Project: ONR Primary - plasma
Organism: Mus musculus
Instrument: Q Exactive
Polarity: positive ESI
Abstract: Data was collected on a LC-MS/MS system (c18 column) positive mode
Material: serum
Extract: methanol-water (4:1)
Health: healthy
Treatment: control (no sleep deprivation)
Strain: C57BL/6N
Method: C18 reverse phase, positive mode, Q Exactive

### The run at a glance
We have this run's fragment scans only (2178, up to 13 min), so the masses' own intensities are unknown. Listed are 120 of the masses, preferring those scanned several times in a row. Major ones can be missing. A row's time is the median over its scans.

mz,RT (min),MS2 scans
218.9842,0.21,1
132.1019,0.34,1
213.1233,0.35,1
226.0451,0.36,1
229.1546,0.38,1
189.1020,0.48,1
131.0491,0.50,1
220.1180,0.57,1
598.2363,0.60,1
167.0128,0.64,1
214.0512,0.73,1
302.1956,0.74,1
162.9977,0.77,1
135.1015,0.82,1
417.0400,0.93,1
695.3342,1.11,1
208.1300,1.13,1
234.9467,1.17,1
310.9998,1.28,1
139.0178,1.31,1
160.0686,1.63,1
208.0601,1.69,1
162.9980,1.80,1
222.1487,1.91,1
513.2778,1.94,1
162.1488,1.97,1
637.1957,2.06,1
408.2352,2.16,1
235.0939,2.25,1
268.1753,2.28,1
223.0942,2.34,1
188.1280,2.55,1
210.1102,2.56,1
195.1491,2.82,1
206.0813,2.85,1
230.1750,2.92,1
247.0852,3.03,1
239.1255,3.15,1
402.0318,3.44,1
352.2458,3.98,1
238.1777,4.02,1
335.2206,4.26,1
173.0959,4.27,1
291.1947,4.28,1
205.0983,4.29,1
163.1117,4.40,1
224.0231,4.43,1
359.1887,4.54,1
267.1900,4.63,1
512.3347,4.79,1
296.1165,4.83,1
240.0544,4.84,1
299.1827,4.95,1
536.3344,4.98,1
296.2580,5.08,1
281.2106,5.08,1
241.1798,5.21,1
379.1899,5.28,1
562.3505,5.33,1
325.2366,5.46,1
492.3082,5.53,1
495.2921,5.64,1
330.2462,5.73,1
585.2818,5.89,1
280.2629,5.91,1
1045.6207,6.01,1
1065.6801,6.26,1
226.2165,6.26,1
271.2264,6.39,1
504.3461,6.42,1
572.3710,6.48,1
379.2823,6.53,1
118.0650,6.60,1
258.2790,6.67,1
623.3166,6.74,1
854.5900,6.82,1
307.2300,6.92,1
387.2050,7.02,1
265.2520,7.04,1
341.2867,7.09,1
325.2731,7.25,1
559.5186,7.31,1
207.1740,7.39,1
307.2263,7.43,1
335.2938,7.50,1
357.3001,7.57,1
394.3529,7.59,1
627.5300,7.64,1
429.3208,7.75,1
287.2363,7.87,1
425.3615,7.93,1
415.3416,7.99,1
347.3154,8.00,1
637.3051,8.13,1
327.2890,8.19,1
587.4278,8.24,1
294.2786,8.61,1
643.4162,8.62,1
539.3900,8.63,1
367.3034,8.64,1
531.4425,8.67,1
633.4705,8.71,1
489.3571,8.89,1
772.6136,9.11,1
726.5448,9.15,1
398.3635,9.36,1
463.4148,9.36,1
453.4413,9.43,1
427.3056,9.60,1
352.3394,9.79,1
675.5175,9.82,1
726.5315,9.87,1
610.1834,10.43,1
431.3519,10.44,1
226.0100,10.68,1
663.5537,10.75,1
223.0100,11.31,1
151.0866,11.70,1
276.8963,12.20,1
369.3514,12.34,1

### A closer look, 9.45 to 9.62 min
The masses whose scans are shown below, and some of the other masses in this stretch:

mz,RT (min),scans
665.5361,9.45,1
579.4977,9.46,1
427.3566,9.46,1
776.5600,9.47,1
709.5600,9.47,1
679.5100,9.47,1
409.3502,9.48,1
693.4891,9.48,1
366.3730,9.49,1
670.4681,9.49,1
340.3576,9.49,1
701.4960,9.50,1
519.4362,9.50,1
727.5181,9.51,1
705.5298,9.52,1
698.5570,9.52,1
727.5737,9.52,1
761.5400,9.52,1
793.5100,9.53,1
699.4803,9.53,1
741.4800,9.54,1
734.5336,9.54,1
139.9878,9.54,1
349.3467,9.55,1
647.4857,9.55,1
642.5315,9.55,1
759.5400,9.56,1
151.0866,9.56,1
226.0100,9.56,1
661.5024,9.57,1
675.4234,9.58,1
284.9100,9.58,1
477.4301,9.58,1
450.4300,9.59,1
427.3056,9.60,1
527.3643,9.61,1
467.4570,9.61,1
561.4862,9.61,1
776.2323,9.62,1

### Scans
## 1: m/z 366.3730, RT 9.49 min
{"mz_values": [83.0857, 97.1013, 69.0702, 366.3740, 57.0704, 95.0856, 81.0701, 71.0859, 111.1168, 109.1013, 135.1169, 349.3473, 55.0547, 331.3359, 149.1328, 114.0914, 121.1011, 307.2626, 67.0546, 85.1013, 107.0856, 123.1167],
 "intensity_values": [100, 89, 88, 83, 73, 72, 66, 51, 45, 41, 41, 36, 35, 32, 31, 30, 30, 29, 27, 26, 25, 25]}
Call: Ion formula C24H48NO+; adduct and structure open. (p = 1.00). Likely class: Fatty Acyls.
Peak formulas, by exact mass:
- 366.3740 C24H48NO+ precursor
- 349.3473 C24H45O+ (loss of NH3)
- 331.3359 C24H43+ (loss of H2O + NH3)
- 149.1328 C11H17+
- 135.1169 C10H15+
- 123.1167 C9H15+
- 121.1011 C9H13+
- 114.0914 C6H12NO+
- 111.1168 C8H15+
- 109.1013 C8H13+
- 107.0856 C8H11+
- 97.1013 C7H13+
- 95.0856 C7H11+
- 85.1013 C6H13+
- 83.0857 C6H11+
- 81.0701 C6H9+
- 71.0859 C5H11+
- 69.0702 C5H9+
- 67.0546 C5H7+
- 57.0704 C4H9+
- 55.0547 C4H7+

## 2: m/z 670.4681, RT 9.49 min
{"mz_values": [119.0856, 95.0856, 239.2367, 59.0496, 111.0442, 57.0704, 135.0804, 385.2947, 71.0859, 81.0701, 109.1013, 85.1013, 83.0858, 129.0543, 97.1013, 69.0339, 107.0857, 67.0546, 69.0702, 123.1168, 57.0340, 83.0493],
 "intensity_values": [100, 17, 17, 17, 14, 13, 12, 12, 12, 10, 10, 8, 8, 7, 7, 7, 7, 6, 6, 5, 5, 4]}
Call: Likely formula C40H60O7 ([M+NH4]+, ion C40H64NO7+). (p = 0.79).
Peak formulas, by exact mass:
- 385.2947 C22H41O5+
- 239.2367 C16H31O+
- 135.0804 C9H11O+
- 129.0543 C6H9O3+
- 123.1168 C9H15+
- 119.0856 C9H11+
- 111.0442 C6H7O2+
- 109.1013 C8H13+
- 107.0857 C8H11+
- 97.1013 C7H13+
- 95.0856 C7H11+
- 85.1013 C6H13+
- 83.0858 C6H11+
- 83.0493 C5H7O+
- 81.0701 C6H9+
- 71.0859 C5H11+
- 69.0702 C5H9+
- 69.0339 C4H5O+
- 67.0546 C5H7+
- 59.0496 C3H7O+
- 57.0704 C4H9+
- 57.0340 C3H5O+

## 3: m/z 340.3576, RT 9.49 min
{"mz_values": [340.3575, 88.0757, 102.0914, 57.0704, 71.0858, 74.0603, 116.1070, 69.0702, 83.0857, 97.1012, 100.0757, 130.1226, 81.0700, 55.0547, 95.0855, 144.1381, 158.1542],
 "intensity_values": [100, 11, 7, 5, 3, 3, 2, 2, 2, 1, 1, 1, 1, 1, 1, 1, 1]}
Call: Ion formula C22H46NO+; adduct and structure open. (p = 1.00).
Peak formulas, by exact mass:
- 340.3575 C22H46NO+ precursor
- 158.1542 C9H20NO+
- 144.1381 C8H18NO+
- 130.1226 C7H16NO+
- 116.1070 C6H14NO+
- 102.0914 C5H12NO+
- 100.0757 C5H10NO+
- 97.1012 C7H13+
- 95.0855 C7H11+
- 88.0757 C4H10NO+
- 83.0857 C6H11+
- 81.0700 C6H9+
- 74.0603 C3H8NO+
- 71.0858 C5H11+
- 69.0702 C5H9+
- 57.0704 C4H9+
- 55.0547 C4H7+

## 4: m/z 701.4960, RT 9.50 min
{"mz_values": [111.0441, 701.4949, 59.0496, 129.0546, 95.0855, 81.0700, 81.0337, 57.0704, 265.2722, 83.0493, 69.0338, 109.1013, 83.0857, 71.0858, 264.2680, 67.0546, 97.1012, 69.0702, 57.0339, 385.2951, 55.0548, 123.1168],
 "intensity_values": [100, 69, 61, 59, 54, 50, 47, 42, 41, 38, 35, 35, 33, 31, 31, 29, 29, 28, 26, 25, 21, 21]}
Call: Candidate ion formulas, none certain: C42H69O8+ 0.16; C40H70NaO8+ 0.08. Low-mass fragments fit 129.0546 C6H9O3+, 123.1168 C9H15+, 111.0441 C6H7O2+, 109.1013 C8H13+, 97.1012 C7H13+, 95.0855 C7H11+, 83.0857 C6H11+, 83.0493 C5H7O+, 81.0700 C6H9+, 81.0337 C5H5O+, 71.0858 C5H11+, 69.0702 C5H9+, 69.0338 C4H5O+, 67.0546 C5H7+, 59.0496 C3H7O+, 57.0704 C4H9+, 57.0339 C3H5O+, 55.0548 C4H7+.

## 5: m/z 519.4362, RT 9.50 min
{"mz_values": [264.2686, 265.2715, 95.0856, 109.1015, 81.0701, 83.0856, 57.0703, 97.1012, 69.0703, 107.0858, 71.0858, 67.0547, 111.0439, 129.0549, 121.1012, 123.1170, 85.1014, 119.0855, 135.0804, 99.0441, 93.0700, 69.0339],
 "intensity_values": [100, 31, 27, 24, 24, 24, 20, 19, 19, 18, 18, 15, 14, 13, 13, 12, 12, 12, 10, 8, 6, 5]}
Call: Low-mass fragments fit 135.0804 C9H11O+, 129.0549 C6H9O3+, 123.1170 C9H15+, 121.1012 C9H13+, 119.0855 C9H11+, 111.0439 C6H7O2+, 109.1015 C8H13+, 107.0858 C8H11+, 99.0441 C5H7O2+, 97.1012 C7H13+, 95.0856 C7H11+, 93.0700 C7H9+, 85.1014 C6H13+, 83.0856 C6H11+, 81.0701 C6H9+, 71.0858 C5H11+, 69.0703 C5H9+, 67.0547 C5H7+, 57.0703 C4H9+.

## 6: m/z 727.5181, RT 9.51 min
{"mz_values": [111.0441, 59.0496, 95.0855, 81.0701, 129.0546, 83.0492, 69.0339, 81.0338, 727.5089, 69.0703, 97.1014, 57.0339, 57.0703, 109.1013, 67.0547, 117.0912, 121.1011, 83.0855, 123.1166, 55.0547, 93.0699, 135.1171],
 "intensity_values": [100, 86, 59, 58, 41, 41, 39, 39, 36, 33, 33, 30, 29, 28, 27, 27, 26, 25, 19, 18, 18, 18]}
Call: Candidate ion formulas, none certain: C37H75O13+ 0.26. Low-mass fragments fit 135.1171 C10H15+, 129.0546 C6H9O3+, 123.1166 C9H15+, 121.1011 C9H13+, 117.0912 C6H13O2+, 111.0441 C6H7O2+, 109.1013 C8H13+, 97.1014 C7H13+, 95.0855 C7H11+, 93.0699 C7H9+, 83.0855 C6H11+, 83.0492 C5H7O+, 81.0701 C6H9+, 81.0338 C5H5O+, 69.0703 C5H9+, 69.0339 C4H5O+, 67.0547 C5H7+, 59.0496 C3H7O+, 57.0703 C4H9+, 57.0339 C3H5O+, 55.0547 C4H7+.

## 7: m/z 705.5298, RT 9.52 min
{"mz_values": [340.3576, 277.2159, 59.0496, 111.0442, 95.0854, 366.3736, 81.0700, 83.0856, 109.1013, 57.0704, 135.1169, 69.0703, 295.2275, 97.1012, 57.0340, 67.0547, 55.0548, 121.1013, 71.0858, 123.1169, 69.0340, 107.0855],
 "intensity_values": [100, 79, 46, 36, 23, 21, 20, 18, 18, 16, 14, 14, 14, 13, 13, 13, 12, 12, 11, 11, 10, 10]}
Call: Ion formula probably C40H74NaO8+. This ion alone may not settle the call. (p = 0.60).
Peak formulas, by exact mass:
- 295.2275 C18H31O3+
- 277.2159 C18H29O2+
- 135.1169 C10H15+
- 123.1169 C9H15+
- 121.1013 C9H13+
- 111.0442 C6H7O2+
- 109.1013 C8H13+
- 107.0855 C8H11+
- 97.1012 C7H13+
- 95.0854 C7H11+
- 83.0856 C6H11+
- 81.0700 C6H9+
- 71.0858 C5H11+
- 69.0703 C5H9+
- 69.0340 C4H5O+
- 67.0547 C5H7+
- 59.0496 C3H7O+
- 57.0704 C4H9+
- 57.0340 C3H5O+
- 55.0548 C4H7+

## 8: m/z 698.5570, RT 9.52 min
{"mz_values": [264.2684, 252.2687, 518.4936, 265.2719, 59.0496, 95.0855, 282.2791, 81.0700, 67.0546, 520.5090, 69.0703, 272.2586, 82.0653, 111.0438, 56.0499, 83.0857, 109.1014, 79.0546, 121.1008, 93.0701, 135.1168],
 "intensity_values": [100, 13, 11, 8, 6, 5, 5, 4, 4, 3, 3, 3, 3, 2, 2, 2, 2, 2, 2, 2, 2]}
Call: Level 3: HexCer 18:1;O2/16:1 | C40H75NO8 | [M+H]+. Double-bond positions are not determined.
Peak formulas, by exact mass:
- 518.4936 C34H64NO2+
- 282.2791 C18H36NO+
- 264.2684 C18H34N+
- 252.2687 C17H34N+
- 95.0855 C7H11+
- 81.0700 C6H9+
- 59.0496 C3H7O+

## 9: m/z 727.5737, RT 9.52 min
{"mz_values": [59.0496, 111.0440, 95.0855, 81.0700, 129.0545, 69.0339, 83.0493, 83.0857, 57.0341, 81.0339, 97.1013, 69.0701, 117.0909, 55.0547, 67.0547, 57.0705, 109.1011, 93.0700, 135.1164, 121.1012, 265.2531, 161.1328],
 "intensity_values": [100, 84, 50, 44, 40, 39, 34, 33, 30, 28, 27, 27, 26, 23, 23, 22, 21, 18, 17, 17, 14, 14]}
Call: Candidate ion formulas, none certain: C41H80N2O6P+ 0.41; C42H79O9+ 0.12. Low-mass fragments fit 161.1328 C12H17+, 135.1164 C10H15+, 129.0545 C6H9O3+, 121.1012 C9H13+, 117.0909 C6H13O2+, 111.0440 C6H7O2+, 109.1011 C8H13+, 97.1013 C7H13+, 95.0855 C7H11+, 93.0700 C7H9+, 83.0857 C6H11+, 83.0493 C5H7O+, 81.0700 C6H9+, 81.0339 C5H5O+, 69.0701 C5H9+, 69.0339 C4H5O+, 67.0547 C5H7+, 59.0496 C3H7O+, 57.0705 C4H9+, 57.0341 C3H5O+, 55.0547 C4H7+.

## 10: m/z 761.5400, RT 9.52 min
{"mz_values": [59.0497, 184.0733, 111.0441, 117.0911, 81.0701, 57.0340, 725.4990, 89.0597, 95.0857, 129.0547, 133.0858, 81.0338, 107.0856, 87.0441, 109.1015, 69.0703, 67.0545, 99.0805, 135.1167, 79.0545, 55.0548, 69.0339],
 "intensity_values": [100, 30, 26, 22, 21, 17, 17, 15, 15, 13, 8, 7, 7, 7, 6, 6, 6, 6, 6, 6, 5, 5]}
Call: Low-mass fragments fit 135.1167 C10H15+, 133.0858 C6H13O3+, 129.0547 C6H9O3+, 117.0911 C6H13O2+, 111.0441 C6H7O2+, 109.1015 C8H13+, 107.0856 C8H11+, 99.0805 C6H11O+, 95.0857 C7H11+, 89.0597 C4H9O2+, 87.0441 C4H7O2+, 81.0701 C6H9+, 81.0338 C5H5O+, 79.0545 C6H7+, 69.0703 C5H9+, 67.0545 C5H7+, 59.0497 C3H7O+, 57.0340 C3H5O+, 55.0548 C4H7+.

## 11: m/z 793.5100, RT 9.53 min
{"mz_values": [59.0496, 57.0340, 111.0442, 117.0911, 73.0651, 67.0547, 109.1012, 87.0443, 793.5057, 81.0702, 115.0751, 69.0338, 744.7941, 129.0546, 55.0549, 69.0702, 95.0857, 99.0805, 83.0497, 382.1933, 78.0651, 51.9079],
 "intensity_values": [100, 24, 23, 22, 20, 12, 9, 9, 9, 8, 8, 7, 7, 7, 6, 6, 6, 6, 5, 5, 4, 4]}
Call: Low-mass fragments fit 129.0546 C6H9O3+, 117.0911 C6H13O2+, 111.0442 C6H7O2+, 109.1012 C8H13+, 99.0805 C6H11O+, 95.0857 C7H11+, 87.0443 C4H7O2+, 83.0497 C5H7O+, 81.0702 C6H9+, 73.0651 C4H9O+, 69.0702 C5H9+, 69.0338 C4H5O+, 67.0547 C5H7+, 59.0496 C3H7O+, 57.0340 C3H5O+, 55.0549 C4H7+.

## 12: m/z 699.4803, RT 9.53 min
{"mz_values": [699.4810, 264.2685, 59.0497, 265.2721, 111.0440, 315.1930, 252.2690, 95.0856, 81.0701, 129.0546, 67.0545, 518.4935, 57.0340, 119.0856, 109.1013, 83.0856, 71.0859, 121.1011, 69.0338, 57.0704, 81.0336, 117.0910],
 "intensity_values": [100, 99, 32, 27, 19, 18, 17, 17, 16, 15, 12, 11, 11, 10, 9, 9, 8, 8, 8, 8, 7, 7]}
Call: Low-mass fragments fit 129.0546 C6H9O3+, 121.1011 C9H13+, 119.0856 C9H11+, 117.0910 C6H13O2+, 111.0440 C6H7O2+, 109.1013 C8H13+, 95.0856 C7H11+, 83.0856 C6H11+, 81.0701 C6H9+, 81.0336 C5H5O+, 71.0859 C5H11+, 69.0338 C4H5O+, 67.0545 C5H7+, 59.0497 C3H7O+, 57.0704 C4H9+, 57.0340 C3H5O+.

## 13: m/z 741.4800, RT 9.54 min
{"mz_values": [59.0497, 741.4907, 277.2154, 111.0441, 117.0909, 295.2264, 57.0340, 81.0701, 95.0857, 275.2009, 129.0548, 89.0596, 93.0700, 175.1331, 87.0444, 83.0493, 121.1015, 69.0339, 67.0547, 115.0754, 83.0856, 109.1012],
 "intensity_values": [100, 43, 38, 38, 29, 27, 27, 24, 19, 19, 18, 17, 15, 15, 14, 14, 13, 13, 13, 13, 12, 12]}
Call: Candidate ion formulas, none certain: C40H69O12+ 0.20. Low-mass fragments fit 129.0548 C6H9O3+, 121.1015 C9H13+, 117.0909 C6H13O2+, 115.0754 C6H11O2+, 111.0441 C6H7O2+, 109.1012 C8H13+, 95.0857 C7H11+, 93.0700 C7H9+, 89.0596 C4H9O2+, 87.0444 C4H7O2+, 83.0856 C6H11+, 83.0493 C5H7O+, 81.0701 C6H9+, 69.0339 C4H5O+, 67.0547 C5H7+, 59.0497 C3H7O+, 57.0340 C3H5O+. Often a marker: 89.0596 (polyethylene glycol unit); isomers are possible.

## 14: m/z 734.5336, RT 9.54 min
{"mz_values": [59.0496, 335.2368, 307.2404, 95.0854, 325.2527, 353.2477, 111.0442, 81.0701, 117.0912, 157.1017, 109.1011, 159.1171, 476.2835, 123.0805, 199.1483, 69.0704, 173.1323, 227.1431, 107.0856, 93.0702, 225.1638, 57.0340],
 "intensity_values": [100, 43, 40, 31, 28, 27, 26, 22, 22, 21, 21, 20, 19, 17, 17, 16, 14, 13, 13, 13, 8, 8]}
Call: Candidate ion formulas, none certain: C39H77NO9P+ 0.79. If right, neutral C39H76NO9P, [M+H]+. Under C39H77NO9P+: peaks explained: 353.2477 C24H33O2+, 335.2368 C24H31O+, 325.2527 C23H33O+, 307.2404 C16H36O3P+, 227.1431 C16H19O+, 225.1638 C17H21+, 199.1483 C15H19+, 173.1323 C13H17+, 159.1171 C12H15+, 157.1017 C12H13+, 123.0805 C8H11O+, 117.0912 C6H13O2+, 111.0442 C6H7O2+, 109.1011 C8H13+, 107.0856 C8H11+, 95.0854 C7H11+, 93.0702 C7H9+, 81.0701 C6H9+, 69.0704 C5H9+, 59.0496 C3H7O+, 57.0340 C3H5O+.

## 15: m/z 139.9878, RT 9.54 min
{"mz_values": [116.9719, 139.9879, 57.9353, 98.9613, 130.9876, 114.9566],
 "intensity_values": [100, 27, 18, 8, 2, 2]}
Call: Reads as inorganic or metal-containing ion. (p = 0.80)

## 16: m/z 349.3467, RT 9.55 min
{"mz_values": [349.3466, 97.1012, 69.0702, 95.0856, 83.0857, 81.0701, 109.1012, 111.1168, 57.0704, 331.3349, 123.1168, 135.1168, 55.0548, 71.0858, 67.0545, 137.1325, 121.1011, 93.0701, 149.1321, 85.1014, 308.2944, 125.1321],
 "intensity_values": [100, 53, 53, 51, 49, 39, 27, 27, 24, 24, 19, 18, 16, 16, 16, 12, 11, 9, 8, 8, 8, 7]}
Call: Ion formula C24H45O+; adduct and structure open. (p = 1.00). Likely class: Fatty Acyls.
Peak formulas, by exact mass:
- 349.3466 C24H45O+ precursor
- 331.3349 C24H43+ (loss of H2O)
- 149.1321 C11H17+
- 137.1325 C10H17+
- 135.1168 C10H15+
- 125.1321 C9H17+
- 123.1168 C9H15+
- 121.1011 C9H13+
- 111.1168 C8H15+
- 109.1012 C8H13+
- 97.1012 C7H13+
- 95.0856 C7H11+
- 93.0701 C7H9+
- 85.1014 C6H13+
- 83.0857 C6H11+
- 81.0701 C6H9+
- 71.0858 C5H11+
- 69.0702 C5H9+
- 67.0545 C5H7+
- 57.0704 C4H9+
- 55.0548 C4H7+

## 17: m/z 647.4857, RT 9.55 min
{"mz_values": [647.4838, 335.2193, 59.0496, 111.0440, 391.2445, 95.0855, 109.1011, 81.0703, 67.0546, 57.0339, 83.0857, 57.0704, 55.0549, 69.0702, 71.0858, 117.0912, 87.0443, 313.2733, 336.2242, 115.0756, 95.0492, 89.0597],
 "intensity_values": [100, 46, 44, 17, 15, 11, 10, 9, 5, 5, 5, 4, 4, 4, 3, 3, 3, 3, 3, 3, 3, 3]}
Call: Candidate ion formulas, none certain: C37H68NaO7+ 0.08. Low-mass fragments fit 117.0912 C6H13O2+, 115.0756 C6H11O2+, 111.0440 C6H7O2+, 109.1011 C8H13+, 95.0855 C7H11+, 95.0492 C6H7O+, 89.0597 C4H9O2+, 87.0443 C4H7O2+, 83.0857 C6H11+, 81.0703 C6H9+, 71.0858 C5H11+, 69.0702 C5H9+, 67.0546 C5H7+, 59.0496 C3H7O+, 57.0704 C4H9+, 57.0339 C3H5O+, 55.0549 C4H7+.

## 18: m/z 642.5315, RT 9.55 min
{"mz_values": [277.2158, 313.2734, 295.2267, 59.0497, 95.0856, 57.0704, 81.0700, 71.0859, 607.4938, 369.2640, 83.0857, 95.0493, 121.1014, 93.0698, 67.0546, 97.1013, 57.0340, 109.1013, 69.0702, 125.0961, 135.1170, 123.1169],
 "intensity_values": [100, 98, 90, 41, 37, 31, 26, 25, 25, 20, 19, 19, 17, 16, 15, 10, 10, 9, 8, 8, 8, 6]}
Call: Candidate ion formulas, none certain: C37H72NO7+ 0.56. Under C37H72NO7+: assigned ions: 607.4938 C37H67O6+, 369.2640 C21H37O5+, 313.2734 C19H37O3+, 295.2267 C18H31O3+, 277.2158 C18H29O2+, 135.1170 C10H15+, 125.0961 C8H13O+, 123.1169 C9H15+, 121.1014 C9H13+, 109.1013 C8H13+, 97.1013 C7H13+, 95.0856 C7H11+, 95.0493 C6H7O+, 93.0698 C7H9+, 83.0857 C6H11+, 81.0700 C6H9+, 71.0859 C5H11+, 69.0702 C5H9+, 67.0546 C5H7+, 59.0497 C3H7O+, 57.0704 C4H9+, 57.0340 C3H5O+. Neutral losses: H2O + NH3 to 607.4938.

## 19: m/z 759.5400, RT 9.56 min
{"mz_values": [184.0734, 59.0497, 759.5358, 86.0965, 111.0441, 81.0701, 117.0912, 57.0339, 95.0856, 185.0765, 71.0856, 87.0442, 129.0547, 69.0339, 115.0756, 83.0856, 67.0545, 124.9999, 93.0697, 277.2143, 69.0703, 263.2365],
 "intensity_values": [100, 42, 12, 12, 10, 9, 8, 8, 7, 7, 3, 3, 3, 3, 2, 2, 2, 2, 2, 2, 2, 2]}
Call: Low-mass fragments fit 117.0912 C6H13O2+, 111.0441 C6H7O2+, 95.0856 C7H11+, 86.0965 C5H12N+, 81.0701 C6H9+, 59.0497 C3H7O+, 57.0339 C3H5O+.

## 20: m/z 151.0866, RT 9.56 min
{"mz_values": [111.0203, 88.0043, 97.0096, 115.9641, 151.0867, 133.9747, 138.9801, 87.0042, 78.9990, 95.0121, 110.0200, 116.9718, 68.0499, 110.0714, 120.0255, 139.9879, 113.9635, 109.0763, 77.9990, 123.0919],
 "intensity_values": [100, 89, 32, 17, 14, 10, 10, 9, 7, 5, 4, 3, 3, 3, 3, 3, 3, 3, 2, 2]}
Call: Ion formula probably C8H11N2O+. Much of the strong signal is not assigned to this ion.

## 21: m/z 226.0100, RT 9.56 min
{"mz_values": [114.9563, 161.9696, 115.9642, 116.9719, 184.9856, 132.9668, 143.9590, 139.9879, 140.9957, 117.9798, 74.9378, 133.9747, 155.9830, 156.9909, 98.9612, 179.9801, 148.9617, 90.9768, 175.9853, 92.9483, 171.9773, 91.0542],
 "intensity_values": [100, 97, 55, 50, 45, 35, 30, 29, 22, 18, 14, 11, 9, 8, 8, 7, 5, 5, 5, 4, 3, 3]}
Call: Reads as inorganic or metal-containing ion. (p = 0.80)

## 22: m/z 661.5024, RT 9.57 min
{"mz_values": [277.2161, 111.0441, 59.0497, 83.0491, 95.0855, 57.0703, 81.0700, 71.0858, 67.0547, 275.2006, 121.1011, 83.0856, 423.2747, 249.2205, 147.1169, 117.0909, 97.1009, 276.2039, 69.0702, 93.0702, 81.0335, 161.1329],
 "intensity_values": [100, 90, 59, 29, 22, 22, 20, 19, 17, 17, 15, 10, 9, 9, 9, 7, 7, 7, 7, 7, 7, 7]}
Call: Candidate ion formulas, none certain: C40H69O7+ 0.85. If right, neutral C40H68O7, [M+H]+. Under C40H69O7+: fragment formulas: 423.2747 C24H39O6+, 277.2161 C18H29O2+, 275.2006 C18H27O2+, 249.2205 C17H29O+, 161.1329 C12H17+, 147.1169 C11H15+, 121.1011 C9H13+, 117.0909 C6H13O2+, 111.0441 C6H7O2+, 97.1009 C7H13+, 95.0855 C7H11+, 93.0702 C7H9+, 83.0856 C6H11+, 83.0491 C5H7O+, 81.0700 C6H9+, 81.0335 C5H5O+, 71.0858 C5H11+, 69.0702 C5H9+, 67.0547 C5H7+, 59.0497 C3H7O+, 57.0703 C4H9+.

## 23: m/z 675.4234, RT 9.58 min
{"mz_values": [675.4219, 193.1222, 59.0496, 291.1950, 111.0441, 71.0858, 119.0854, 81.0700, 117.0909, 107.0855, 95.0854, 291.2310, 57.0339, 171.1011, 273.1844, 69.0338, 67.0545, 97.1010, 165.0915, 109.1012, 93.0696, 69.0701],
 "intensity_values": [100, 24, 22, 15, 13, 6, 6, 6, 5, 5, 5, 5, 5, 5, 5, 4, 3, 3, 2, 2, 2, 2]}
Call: Candidate ion formulas, none certain: C42H59O7+ 0.23. Low-mass fragments fit 165.0915 C10H13O2+, 119.0854 C9H11+, 117.0909 C6H13O2+, 111.0441 C6H7O2+, 109.1012 C8H13+, 107.0855 C8H11+, 97.1010 C7H13+, 95.0854 C7H11+, 93.0696 C7H9+, 81.0700 C6H9+, 71.0858 C5H11+, 69.0701 C5H9+, 69.0338 C4H5O+, 67.0545 C5H7+, 59.0496 C3H7O+, 57.0339 C3H5O+.

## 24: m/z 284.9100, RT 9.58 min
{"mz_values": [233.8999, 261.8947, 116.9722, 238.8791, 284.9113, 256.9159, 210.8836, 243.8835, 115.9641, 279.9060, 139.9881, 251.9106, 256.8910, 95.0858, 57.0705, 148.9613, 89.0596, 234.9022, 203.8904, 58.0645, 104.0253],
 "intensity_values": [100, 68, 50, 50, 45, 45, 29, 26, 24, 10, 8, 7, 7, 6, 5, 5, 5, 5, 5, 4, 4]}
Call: Reads as inorganic or metal-containing ion. (p = 0.80)

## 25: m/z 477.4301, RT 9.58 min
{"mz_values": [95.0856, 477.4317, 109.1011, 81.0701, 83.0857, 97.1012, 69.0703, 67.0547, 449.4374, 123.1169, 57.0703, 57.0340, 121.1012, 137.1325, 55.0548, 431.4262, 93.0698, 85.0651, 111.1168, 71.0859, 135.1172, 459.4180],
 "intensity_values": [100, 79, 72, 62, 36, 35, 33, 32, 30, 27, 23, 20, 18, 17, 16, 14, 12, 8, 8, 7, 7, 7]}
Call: Ion formula C31H57O3+; adduct and structure open. (p = 0.92).
Peak formulas, by exact mass:
- 477.4317 C31H57O3+ precursor
- 459.4180 C31H55O2+ (loss of H2O)
- 449.4374 C30H57O2+ (loss of CO)
- 431.4262 C30H55O+ (loss of CH2O2)
- 137.1325 C10H17+
- 135.1172 C10H15+
- 123.1169 C9H15+
- 121.1012 C9H13+
- 111.1168 C8H15+
- 109.1011 C8H13+
- 97.1012 C7H13+
- 95.0856 C7H11+
- 93.0698 C7H9+
- 85.0651 C5H9O+
- 83.0857 C6H11+
- 81.0701 C6H9+
- 71.0859 C5H11+
- 69.0703 C5H9+
- 67.0547 C5H7+
- 57.0703 C4H9+
- 57.0340 C3H5O+
- 55.0548 C4H7+

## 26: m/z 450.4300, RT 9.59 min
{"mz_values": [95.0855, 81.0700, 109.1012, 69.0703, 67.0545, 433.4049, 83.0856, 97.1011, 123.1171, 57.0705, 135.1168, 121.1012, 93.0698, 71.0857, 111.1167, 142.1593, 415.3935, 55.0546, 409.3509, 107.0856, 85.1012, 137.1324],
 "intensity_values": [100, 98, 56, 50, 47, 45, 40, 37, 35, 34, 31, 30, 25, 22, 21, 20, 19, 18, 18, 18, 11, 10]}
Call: Ion formula C29H56NO2+; adduct and structure open. (p = 0.99). Likely class: Fatty Acyls.
Peak formulas, by exact mass:
- 433.4049 C29H53O2+ (loss of NH3)
- 415.3935 C29H51O+ (loss of H2O + NH3)
- 137.1324 C10H17+
- 135.1168 C10H15+
- 123.1171 C9H15+
- 121.1012 C9H13+
- 111.1167 C8H15+
- 109.1012 C8H13+
- 107.0856 C8H11+
- 97.1011 C7H13+
- 95.0855 C7H11+
- 93.0698 C7H9+
- 85.1012 C6H13+
- 83.0856 C6H11+
- 81.0700 C6H9+
- 71.0857 C5H11+
- 69.0703 C5H9+
- 67.0545 C5H7+
- 57.0705 C4H9+
- 55.0546 C4H7+

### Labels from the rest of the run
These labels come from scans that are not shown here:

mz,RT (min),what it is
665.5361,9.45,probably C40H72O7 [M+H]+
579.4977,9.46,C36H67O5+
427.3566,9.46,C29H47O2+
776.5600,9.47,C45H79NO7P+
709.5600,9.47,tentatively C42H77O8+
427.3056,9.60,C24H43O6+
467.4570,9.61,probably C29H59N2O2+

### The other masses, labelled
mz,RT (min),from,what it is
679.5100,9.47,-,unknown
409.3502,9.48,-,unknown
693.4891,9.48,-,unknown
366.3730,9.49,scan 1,C24H48NO+
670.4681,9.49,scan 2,probably C40H60O7 [M+NH4]+
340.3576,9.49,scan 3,C22H46NO+
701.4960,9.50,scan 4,unknown
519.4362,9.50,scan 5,unknown
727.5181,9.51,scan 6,unknown
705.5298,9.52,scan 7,tentatively C40H74NaO8+
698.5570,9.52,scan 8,"HexCer 18:1;O2/16:1, C40H75NO8 [M+H]+"
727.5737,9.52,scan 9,unknown
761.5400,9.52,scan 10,unknown
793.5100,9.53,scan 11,unknown
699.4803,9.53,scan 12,unknown
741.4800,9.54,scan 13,unknown
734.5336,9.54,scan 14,unknown
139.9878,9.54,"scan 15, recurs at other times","probably an inorganic or metal-containing ion (perhaps background, or a peak's tail)"
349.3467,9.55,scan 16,C24H45O+
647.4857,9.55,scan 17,unknown
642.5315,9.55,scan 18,unknown
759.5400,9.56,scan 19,unknown
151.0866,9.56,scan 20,tentatively C8H11N2O+ (the spectrum may be mixed)
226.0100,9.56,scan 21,probably an inorganic or metal-containing ion
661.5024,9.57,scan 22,unknown
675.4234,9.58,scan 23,unknown
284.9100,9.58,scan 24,probably an inorganic or metal-containing ion
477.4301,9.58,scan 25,C31H57O3+
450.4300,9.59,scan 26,C29H56NO2+
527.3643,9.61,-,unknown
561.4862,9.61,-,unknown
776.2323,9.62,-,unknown